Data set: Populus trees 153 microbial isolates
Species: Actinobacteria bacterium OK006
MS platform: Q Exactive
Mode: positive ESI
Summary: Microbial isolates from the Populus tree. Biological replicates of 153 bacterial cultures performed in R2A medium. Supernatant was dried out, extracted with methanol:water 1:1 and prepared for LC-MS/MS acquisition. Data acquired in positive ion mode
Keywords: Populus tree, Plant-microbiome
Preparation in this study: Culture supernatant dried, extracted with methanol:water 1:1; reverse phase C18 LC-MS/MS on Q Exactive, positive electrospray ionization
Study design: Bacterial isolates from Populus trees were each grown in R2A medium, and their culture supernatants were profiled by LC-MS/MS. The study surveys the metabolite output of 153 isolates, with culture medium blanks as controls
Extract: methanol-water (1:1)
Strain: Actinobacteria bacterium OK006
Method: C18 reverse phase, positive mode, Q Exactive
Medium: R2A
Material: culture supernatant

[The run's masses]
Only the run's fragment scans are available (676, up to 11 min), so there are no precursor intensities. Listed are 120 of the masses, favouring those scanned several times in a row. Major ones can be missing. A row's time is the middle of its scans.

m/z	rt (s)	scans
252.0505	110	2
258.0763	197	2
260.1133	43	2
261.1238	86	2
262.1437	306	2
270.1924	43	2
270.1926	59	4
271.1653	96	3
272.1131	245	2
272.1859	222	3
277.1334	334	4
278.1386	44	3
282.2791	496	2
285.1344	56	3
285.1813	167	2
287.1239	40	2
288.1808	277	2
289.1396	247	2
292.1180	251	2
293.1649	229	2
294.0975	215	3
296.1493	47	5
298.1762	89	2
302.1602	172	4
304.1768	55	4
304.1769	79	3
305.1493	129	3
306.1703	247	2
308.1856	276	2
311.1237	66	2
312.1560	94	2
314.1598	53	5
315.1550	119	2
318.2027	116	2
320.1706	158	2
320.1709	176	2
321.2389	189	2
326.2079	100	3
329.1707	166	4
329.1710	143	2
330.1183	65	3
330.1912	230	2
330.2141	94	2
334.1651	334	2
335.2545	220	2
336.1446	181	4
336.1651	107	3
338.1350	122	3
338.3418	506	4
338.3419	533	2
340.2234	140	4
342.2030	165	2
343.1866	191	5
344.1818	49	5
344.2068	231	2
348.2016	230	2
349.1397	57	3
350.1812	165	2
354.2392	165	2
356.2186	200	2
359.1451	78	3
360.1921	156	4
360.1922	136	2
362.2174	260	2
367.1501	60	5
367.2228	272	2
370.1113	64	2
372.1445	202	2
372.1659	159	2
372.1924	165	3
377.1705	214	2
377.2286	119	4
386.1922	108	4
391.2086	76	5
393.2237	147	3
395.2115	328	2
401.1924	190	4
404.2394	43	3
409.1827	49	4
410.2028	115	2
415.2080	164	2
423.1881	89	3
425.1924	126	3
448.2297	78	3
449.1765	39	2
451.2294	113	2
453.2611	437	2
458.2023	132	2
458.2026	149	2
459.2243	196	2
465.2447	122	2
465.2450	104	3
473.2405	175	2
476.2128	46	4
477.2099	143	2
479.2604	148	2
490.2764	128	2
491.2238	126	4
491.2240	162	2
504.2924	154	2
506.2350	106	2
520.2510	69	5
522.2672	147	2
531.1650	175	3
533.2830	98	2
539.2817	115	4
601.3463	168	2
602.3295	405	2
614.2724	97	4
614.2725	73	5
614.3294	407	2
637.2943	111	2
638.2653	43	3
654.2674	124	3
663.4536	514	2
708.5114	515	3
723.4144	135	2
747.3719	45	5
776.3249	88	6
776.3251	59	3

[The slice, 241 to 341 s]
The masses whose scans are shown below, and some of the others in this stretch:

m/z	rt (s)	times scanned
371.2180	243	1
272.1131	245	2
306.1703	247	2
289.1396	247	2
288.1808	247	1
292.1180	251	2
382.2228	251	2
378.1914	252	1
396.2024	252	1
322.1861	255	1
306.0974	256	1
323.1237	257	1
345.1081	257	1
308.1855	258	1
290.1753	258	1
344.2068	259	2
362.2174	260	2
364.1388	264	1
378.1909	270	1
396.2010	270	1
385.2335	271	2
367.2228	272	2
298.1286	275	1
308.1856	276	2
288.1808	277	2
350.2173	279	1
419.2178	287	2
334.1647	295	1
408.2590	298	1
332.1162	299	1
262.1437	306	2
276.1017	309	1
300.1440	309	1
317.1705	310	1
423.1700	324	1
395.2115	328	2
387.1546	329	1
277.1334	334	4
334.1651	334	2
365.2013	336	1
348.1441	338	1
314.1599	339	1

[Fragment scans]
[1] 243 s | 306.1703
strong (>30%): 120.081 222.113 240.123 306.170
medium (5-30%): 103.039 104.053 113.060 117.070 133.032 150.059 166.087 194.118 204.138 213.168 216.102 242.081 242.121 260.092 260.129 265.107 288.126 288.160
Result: C17H24NO4+; most likely C17H23NO4 as [M+H]+. No structure assigned. Estimated probability 0.71.
Peak formulas, by exact mass: 306.170 precursor; 288.160 C17H22NO3+ loss of H2O; 260.129 C15H18NO3+ loss of C2H6O; 240.123 C12H18NO4+ loss of C5H6; 222.113 C12H16NO3+ loss of C5H8O; 216.102 C13H14NO2+ loss of C4H10O2; 204.138 C13H18NO+; 194.118 C11H16NO2+; 166.087 C9H12NO2+; 120.081 C8H10N+; 117.070 C9H9+; 113.060 C6H9O2+; 103.039 C4H7O3+

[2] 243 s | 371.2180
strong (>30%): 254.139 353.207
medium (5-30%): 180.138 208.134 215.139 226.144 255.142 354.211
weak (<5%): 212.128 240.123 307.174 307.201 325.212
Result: C18H31N2O6+; most likely C18H30N2O6 as [M+H]+. No structure assigned. Estimated probability 1.00.
Peak formulas, by exact mass: 353.207 C18H29N2O5+ loss of H2O; 325.212 C17H29N2O4+ loss of CH2O2; 254.139 C13H20NO4+; 226.144 C12H20NO3+; 215.139 C10H19N2O3+; 208.134 C12H18NO2+; 180.138 C11H18NO+

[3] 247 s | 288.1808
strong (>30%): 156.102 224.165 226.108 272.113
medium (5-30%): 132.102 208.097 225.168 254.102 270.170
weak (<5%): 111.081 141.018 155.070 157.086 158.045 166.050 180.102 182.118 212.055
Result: C14H26NO5+; most likely C14H25NO5 as [M+H]+. No structure assigned. Estimated probability 0.97.
Peak formulas, by exact mass: 270.170 C14H24NO4+ loss of H2O; 226.108 C11H16NO4+; 224.165 C13H22NO2+ loss of CH2O2 + H2O; 208.097 C11H14NO3+; 156.102 C8H14NO2+; 132.102 C6H14NO2+

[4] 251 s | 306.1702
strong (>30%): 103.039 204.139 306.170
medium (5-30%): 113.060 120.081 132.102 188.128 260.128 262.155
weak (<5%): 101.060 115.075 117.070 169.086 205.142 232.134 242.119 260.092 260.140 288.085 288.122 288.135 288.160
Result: Ion formula C17H24NO4+; adduct and structure open. Estimated probability 0.99.
Peak formulas, by exact mass: 306.170 precursor; 288.160 C17H22NO3+ loss of H2O; 288.135 C17H20O4+•; 260.140 C16H20O3+•; 260.128 C15H18NO3+ loss of C2H6O; 232.134 C14H18NO2+ loss of C3H6O2; 204.139 C13H18NO+; 188.128 C9H18NO3+; 169.086 C9H13O3+; 132.102 C6H14NO2+; 120.081 C8H10N+; 117.070 C9H9+; 115.075 C6H11O2+; 113.060 C6H9O2+; 103.039 C4H7O3+; 101.060 C5H9O2+

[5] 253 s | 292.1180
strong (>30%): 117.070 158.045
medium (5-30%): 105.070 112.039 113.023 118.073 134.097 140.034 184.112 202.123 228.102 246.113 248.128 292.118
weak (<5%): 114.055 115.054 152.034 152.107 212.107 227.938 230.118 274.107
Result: Ion formula C15H18NO5+; adduct and structure open. Estimated probability 1.00.
Peak formulas, by exact mass: 292.118 precursor; 248.128 C14H18NO3+ loss of CO2; 246.113 C14H16NO3+ loss of CH2O2; 230.118 C14H16NO2+ loss of CH2O3; 228.102 C14H14NO2+ loss of CH2O2 + H2O; 212.107 C14H14NO+ loss of CH4O4; 202.123 C13H16NO+ loss of C2H2O4; 184.112 C13H14N+; 158.045 C6H8NO4+; 140.034 C6H6NO3+; 134.097 C9H12N+; 117.070 C9H9+; 113.023 C5H5O3+; 112.039 C5H6NO2+; 105.070 C8H9+

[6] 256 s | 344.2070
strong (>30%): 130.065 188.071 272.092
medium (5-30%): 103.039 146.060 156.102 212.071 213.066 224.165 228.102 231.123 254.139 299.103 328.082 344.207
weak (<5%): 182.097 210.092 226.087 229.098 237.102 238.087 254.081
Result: Ion formula C17H30NO6+; adduct and structure open. This scan alone may not settle the call. Estimated probability 0.97.
Peak formulas, by exact mass: 344.207 precursor; 254.139 C13H20NO4+ loss of C4H10O2; 231.123 C11H19O5+; 228.102 C14H14NO2+; 224.165 C13H22NO2+; 188.071 C11H10NO2+; 156.102 C8H14NO2+; 146.060 C9H8NO+; 130.065 C9H8N+; 103.039 C4H7O3+

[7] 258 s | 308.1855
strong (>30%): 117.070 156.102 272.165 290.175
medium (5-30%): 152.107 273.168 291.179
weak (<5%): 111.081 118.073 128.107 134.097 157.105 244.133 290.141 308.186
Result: C17H26NO4+; most likely C17H25NO4 as [M+H]+. No structure assigned. Estimated probability 1.00.
Possible structures for C17H25NO4 [M+H]+ (probability): CC(C)CC(CC(=O)O)C(=O)NC(CO)Cc1ccccc1 (0.29); something else (0.71)
Peak formulas, by exact mass: 308.186 precursor; 290.175 C17H24NO3+ loss of H2O; 272.165 C17H22NO2+ loss of 2 H2O; 156.102 C8H14NO2+; 152.107 C9H14NO+; 117.070 C9H9+; 111.081 C7H11O+

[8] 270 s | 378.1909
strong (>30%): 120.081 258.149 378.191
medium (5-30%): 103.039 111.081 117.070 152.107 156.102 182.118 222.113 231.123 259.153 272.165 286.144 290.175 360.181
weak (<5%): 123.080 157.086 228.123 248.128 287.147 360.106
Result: Ion formula C20H28NO6+; adduct and structure open. Estimated probability 0.99.
Peak formulas, by exact mass: 378.191 precursor; 360.181 C20H26NO5+ loss of H2O; 290.175 C17H24NO3+ loss of C3H4O3; 286.144 C17H20NO3+ loss of C3H8O3; 272.165 C17H22NO2+; 258.149 C16H20NO2+; 231.123 C11H19O5+; 222.113 C12H16NO3+; 182.118 C10H16NO2+; 156.102 C8H14NO2+; 152.107 C9H14NO+; 120.081 C8H10N+; 117.070 C9H9+; 111.081 C7H11O+; 103.039 C4H7O3+

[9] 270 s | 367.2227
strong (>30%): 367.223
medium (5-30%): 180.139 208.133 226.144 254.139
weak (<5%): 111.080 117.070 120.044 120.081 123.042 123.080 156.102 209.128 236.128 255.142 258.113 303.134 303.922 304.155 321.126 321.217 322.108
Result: Best ion formula, uncertain: C19H31N2O5+. Estimated probability 0.58.
Peak formulas, by exact mass: 367.223 precursor; 321.217 C18H29N2O3+ loss of CH2O2; 304.155 C17H22NO4+; 254.139 C13H20NO4+; 236.128 C13H18NO3+; 226.144 C12H20NO3+; 209.128 C11H17N2O2+; 208.133 C12H18NO2+; 180.139 C11H18NO+; 156.102 C8H14NO2+; 123.080 C8H11O+; 120.081 C8H10N+; 120.044 C7H6NO+; 117.070 C9H9+; 111.080 C7H11O+

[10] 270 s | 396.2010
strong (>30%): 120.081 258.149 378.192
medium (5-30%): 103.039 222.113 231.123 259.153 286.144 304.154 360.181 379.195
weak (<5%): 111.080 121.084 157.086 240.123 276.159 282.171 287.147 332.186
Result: C20H30NO7+; most likely C20H29NO7 as [M+H]+. No structure assigned. Estimated probability 1.00. Class: Carboxylic acids and derivatives.
Peak formulas, by exact mass: 378.192 C20H28NO6+ loss of H2O; 360.181 C20H26NO5+ loss of 2 H2O; 304.154 C17H22NO4+ loss of C3H8O3; 286.144 C17H20NO3+; 258.149 C16H20NO2+; 231.123 C11H19O5+; 222.113 C12H16NO3+; 157.086 C8H13O3+; 120.081 C8H10N+; 103.039 C4H7O3+

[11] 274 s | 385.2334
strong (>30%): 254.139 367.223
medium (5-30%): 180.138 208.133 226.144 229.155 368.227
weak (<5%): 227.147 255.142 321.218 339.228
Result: C19H33N2O6+; most likely C19H32N2O6 as [M+H]+. No structure assigned. Estimated probability 0.99. Class: Carboxylic acids and derivatives.
Peak formulas, by exact mass: 367.223 C19H31N2O5+ loss of H2O; 321.218 C18H29N2O3+ loss of CH2O2 + H2O; 254.139 C13H20NO4+; 229.155 C11H21N2O3+; 226.144 C12H20NO3+; 208.133 C12H18NO2+; 180.138 C11H18NO+

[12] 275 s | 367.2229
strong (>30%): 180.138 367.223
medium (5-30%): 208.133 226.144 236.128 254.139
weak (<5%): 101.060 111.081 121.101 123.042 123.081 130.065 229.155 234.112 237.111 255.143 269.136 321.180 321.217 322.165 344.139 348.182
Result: Appears at about the same time as scan 11, and the two masses fit one molecule, C19H32N2O6, as [M+H]+ there and [M+H-H2O]+ here. The ion is then C19H31N2O5+.
Peak formulas, by exact mass: 367.223 precursor; 322.165 C17H24NO5+ loss of C2H7N; 321.217 C18H29N2O3+ loss of CH2O2; 321.180 C17H25N2O4+ loss of C2H6O; 254.139 C13H20NO4+; 236.128 C13H18NO3+; 234.112 C13H16NO3+; 229.155 C11H21N2O3+; 226.144 C12H20NO3+; 208.133 C12H18NO2+; 180.138 C11H18NO+; 130.065 C9H8N+; 123.081 C8H11O+; 121.101 C9H13+; 111.081 C7H11O+; 101.060 C5H9O2+

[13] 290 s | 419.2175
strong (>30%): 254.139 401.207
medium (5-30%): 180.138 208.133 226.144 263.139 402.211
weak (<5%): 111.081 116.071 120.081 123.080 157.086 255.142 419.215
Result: C22H31N2O6+; most likely C22H30N2O6 as [M+H]+. No structure assigned. Estimated probability 0.97.
Peak formulas, by exact mass: 419.215 precursor; 401.207 C22H29N2O5+ loss of H2O; 263.139 C14H19N2O3+; 254.139 C13H20NO4+; 226.144 C12H20NO3+; 208.133 C12H18NO2+; 180.138 C11H18NO+; 120.081 C8H10N+

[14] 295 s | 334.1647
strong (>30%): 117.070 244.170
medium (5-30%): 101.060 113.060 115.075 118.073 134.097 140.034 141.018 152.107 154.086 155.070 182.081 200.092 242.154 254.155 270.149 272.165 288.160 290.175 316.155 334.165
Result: C18H24NO5+; most likely C18H23NO5 as [M+H]+. No structure assigned. Estimated probability 0.97.
Peak formulas, by exact mass: 334.165 precursor; 316.155 C18H22NO4+ loss of H2O; 290.175 C17H24NO3+ loss of CO2; 288.160 C17H22NO3+ loss of CH2O2; 272.165 C17H22NO2+ loss of CH2O3; 270.149 C17H20NO2+ loss of CH2O2 + H2O; 254.155 C17H20NO+ loss of CH4O4; 244.170 C16H22NO+ loss of C2H2O4; 242.154 C16H20NO+ loss of C2H4O4; 200.092 C9H14NO4+; 182.081 C9H12NO3+; 155.070 C8H11O3+; 154.086 C8H12NO2+; 152.107 C9H14NO+; 141.018 C6H5O4+; 140.034 C6H6NO3+; 134.097 C9H12N+; 117.070 C9H9+; 115.075 C6H11O2+; 113.060 C6H9O2+; 101.060 C5H9O2+

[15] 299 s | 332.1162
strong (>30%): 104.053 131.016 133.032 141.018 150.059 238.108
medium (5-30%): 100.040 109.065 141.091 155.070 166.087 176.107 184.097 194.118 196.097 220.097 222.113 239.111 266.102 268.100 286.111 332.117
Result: C14H22NO6S+; most likely C14H21NO6S as [M+H]+. No structure assigned. Estimated probability 0.98.
Peak formulas, by exact mass: 332.117 precursor; 286.111 C13H20NO4S+ loss of CH2O2; 268.100 C13H18NO3S+ loss of CH2O2 + H2O; 266.102 C13H16NO5+; 238.108 C12H16NO4+ loss of C2H6O2S; 222.113 C12H16NO3+; 220.097 C12H14NO3+; 196.097 C10H14NO3+; 194.118 C11H16NO2+; 184.097 C9H14NO3+; 176.107 C11H14NO+; 166.087 C9H12NO2+; 155.070 C8H11O3+; 150.059 C5H12NO2S+; 141.091 C8H13O2+; 141.018 C6H5O4+; 133.032 C5H9O2S+; 131.016 C5H7O2S+; 109.065 C7H9O+; 104.053 C4H10NS+; 100.040 C4H6NO2+

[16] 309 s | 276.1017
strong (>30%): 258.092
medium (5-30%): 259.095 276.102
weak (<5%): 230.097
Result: Ion formula C18H14NO2+; adduct and structure open. Estimated probability 0.91.
Peak formulas, by exact mass: 276.102 precursor; 258.092 C18H12NO+ loss of H2O

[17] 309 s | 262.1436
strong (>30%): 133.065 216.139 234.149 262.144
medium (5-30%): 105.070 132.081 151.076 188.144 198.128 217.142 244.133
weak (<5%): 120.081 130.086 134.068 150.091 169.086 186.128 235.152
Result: C15H20NO3+; most likely C15H19NO3 as [M+H]+. No structure assigned. Estimated probability 0.86.
Peak formulas, by exact mass: 262.144 precursor; 244.133 C15H18NO2+ loss of H2O; 234.149 C14H20NO2+ loss of CO; 216.139 C14H18NO+ loss of CH2O2; 198.128 C14H16N+ loss of CH2O2 + H2O; 188.144 C13H18N+ loss of C2H2O3; 151.076 C9H11O2+; 133.065 C9H9O+; 132.081 C9H10N+; 105.070 C8H9+

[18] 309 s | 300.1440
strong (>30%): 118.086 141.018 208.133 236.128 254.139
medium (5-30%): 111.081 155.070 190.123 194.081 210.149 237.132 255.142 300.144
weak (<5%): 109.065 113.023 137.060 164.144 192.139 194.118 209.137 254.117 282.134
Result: Ion formula C14H22NO6+; adduct and structure open. Estimated probability 1.00.
Peak formulas, by exact mass: 300.144 precursor; 254.139 C13H20NO4+ loss of CH2O2; 236.128 C13H18NO3+ loss of CH2O2 + H2O; 210.149 C12H20NO2+ loss of C2H2O4; 208.133 C12H18NO2+ loss of C2H4O4; 194.081 C10H12NO3+; 192.139 C12H18NO+; 190.123 C12H16NO+; 155.070 C8H11O3+; 141.018 C6H5O4+; 118.086 C5H12NO2+; 113.023 C5H5O3+; 111.081 C7H11O+

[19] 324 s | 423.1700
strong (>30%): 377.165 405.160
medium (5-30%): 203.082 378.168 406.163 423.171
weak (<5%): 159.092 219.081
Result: Best ion formula, uncertain: C27H23N2O3+. Estimated probability 0.66.
Peak formulas, by exact mass: 423.171 precursor; 405.160 C27H21N2O2+ loss of H2O; 377.165 C26H21N2O+ loss of CH2O2; 203.082 C11H11N2O2+

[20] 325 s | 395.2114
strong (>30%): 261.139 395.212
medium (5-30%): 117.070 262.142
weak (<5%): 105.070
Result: Small ions: 117.070 C9H9+. Formula candidates: C19H31N4O3S+ 0.27.

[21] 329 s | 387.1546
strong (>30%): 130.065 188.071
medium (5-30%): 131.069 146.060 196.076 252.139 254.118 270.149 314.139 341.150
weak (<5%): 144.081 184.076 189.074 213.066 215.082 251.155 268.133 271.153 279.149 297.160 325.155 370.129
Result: C20H23N2O6+; most likely C20H22N2O6 as [M+H]+. No structure assigned. Estimated probability 0.95.
Peak formulas, by exact mass: 370.129 C20H20NO6+ loss of NH3; 341.150 C19H21N2O4+ loss of CH2O2; 314.139 C18H20NO4+ loss of C2H3NO2; 279.149 C18H19N2O+; 270.149 C17H20NO2+; 254.118 C16H16NO2+; 252.139 C17H18NO+; 196.076 C13H10NO+; 188.071 C11H10NO2+; 146.060 C9H8NO+; 130.065 C9H8N+

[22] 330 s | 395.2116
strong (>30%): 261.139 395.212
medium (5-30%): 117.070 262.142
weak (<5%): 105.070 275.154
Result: Small ions: 117.070 C9H9+. Formula candidates: C19H31N4O3S+ 0.31.

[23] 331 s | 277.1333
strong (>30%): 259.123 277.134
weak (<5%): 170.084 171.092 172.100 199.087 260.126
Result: Ion formula C18H17N2O+; adduct and structure open. Estimated probability 1.00.
Peak formulas, by exact mass: 277.134 precursor; 259.123 C18H15N2+ loss of H2O; 199.087 C12H11N2O+ loss of C6H6; 171.092 C11H11N2+

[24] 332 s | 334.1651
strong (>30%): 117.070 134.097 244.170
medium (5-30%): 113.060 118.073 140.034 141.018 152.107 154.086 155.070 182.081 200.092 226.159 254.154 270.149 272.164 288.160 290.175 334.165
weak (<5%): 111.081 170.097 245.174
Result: C18H24NO5+; most likely C18H23NO5 as [M+H]+. No structure assigned. Estimated probability 0.97.
Peak formulas, by exact mass: 334.165 precursor; 290.175 C17H24NO3+ loss of CO2; 288.160 C17H22NO3+ loss of CH2O2; 272.164 C17H22NO2+ loss of CH2O3; 270.149 C17H20NO2+ loss of CH2O2 + H2O; 254.154 C17H20NO+ loss of CH4O4; 244.170 C16H22NO+ loss of C2H2O4; 226.159 C16H20N+; 200.092 C9H14NO4+; 182.081 C9H12NO3+; 170.097 C12H12N+; 155.070 C8H11O3+; 154.086 C8H12NO2+; 152.107 C9H14NO+; 141.018 C6H5O4+; 140.034 C6H6NO3+; 134.097 C9H12N+; 117.070 C9H9+; 113.060 C6H9O2+; 111.081 C7H11O+

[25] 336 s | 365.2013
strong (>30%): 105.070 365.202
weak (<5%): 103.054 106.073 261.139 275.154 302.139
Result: Best ion formula, uncertain: C26H25N2+. Estimated probability 0.68.
Peak formulas, by exact mass: 365.202 precursor; 105.070 C8H9+

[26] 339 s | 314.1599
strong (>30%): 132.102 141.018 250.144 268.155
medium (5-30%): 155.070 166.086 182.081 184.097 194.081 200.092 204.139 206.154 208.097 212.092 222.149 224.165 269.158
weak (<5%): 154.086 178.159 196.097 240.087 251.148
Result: C15H24NO6+; most likely C15H23NO6 as [M+H]+. No structure assigned. Estimated probability 0.99.
Peak formulas, by exact mass: 268.155 C14H22NO4+ loss of CH2O2; 250.144 C14H20NO3+ loss of CH2O2 + H2O; 240.087 C11H14NO5+ loss of C4H10O; 224.165 C13H22NO2+ loss of C2H2O4; 222.149 C13H20NO2+ loss of C2H4O4; 212.092 C10H14NO4+; 208.097 C11H14NO3+; 206.154 C13H20NO+; 204.139 C13H18NO+; 200.092 C9H14NO4+; 196.097 C10H14NO3+; 194.081 C10H12NO3+; 184.097 C9H14NO3+; 182.081 C9H12NO3+; 178.159 C12H20N+; 166.086 C9H12NO2+; 155.070 C8H11O3+; 141.018 C6H5O4+; 132.102 C6H14NO2+

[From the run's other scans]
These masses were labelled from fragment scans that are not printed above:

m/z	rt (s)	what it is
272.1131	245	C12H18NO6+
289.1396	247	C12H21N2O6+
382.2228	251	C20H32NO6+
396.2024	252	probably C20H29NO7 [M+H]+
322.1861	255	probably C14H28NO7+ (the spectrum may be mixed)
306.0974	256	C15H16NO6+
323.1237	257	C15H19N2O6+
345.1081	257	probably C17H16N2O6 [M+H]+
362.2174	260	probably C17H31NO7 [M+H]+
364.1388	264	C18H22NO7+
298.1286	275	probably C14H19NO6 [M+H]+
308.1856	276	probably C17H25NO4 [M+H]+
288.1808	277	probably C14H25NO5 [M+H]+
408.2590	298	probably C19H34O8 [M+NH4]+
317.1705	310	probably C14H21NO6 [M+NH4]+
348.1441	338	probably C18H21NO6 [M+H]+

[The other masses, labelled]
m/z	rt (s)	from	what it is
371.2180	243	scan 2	probably C18H30N2O6 [M+H]+
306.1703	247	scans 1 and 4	probably C17H23NO4 [M+H]+
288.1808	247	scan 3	probably C14H25NO5 [M+H]+
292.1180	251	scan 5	C15H18NO5+
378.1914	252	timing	probably [M+H-H2O]+ of the molecule that gives 396.2024 (C20H29NO7)
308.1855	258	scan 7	probably C17H25NO4 [M+H]+
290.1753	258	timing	probably [M+H-H2O]+ of the molecule that gives 308.1855 (C17H25NO4)
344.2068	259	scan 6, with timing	probably [M+H-H2O]+ of the molecule that gives 362.2174 (C17H31NO7)
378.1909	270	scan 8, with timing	probably [M+H-H2O]+ of the molecule that gives 396.2010 (C20H29NO7)
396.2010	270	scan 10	probably C20H29NO7 [M+H]+
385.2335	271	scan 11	probably C19H32N2O6 [M+H]+
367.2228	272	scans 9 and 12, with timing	probably [M+H-H2O]+ of the molecule that gives 385.2335 (C19H32N2O6)
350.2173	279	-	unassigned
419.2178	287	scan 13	probably C22H30N2O6 [M+H]+
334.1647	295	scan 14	probably C18H23NO5 [M+H]+
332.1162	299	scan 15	probably C14H21NO6S [M+H]+
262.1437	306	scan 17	probably C15H19NO3 [M+H]+
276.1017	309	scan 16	C18H14NO2+
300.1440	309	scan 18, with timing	probably [M+H]+ of the molecule that gives 317.1705 (C14H21NO6)
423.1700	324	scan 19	tentatively C27H23N2O3+
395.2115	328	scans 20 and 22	unassigned
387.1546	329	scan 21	probably C20H22N2O6 [M+H]+
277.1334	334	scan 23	C18H17N2O+
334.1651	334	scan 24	probably C18H23NO5 [M+H]+
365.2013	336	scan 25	tentatively C26H25N2+
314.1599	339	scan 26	probably C15H23NO6 [M+H]+

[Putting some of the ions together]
- At 252 s, 2 masses probably come from one molecule, C20H29NO7: 396.2024 [M+H]+ and 378.1914 [M+H-H2O]+.
- At 258 s, 2 masses probably come from one molecule, C17H25NO4: 308.1855 [M+H]+ and 290.1753 [M+H-H2O]+.
- At 260 s, 2 masses probably come from one molecule, C17H31NO7: 362.2174 [M+H]+ and 344.2068 [M+H-H2O]+.
- At 270 s, 2 masses probably come from one molecule, C20H29NO7: 396.2010 [M+H]+ and 378.1909 [M+H-H2O]+.
- At 271 s, 2 masses probably come from one molecule, C19H32N2O6: 385.2335 [M+H]+ and 367.2228 [M+H-H2O]+.
- At 310 s, 2 masses probably come from one molecule, C14H21NO6: 317.1705 [M+NH4]+ and 300.1440 [M+H]+.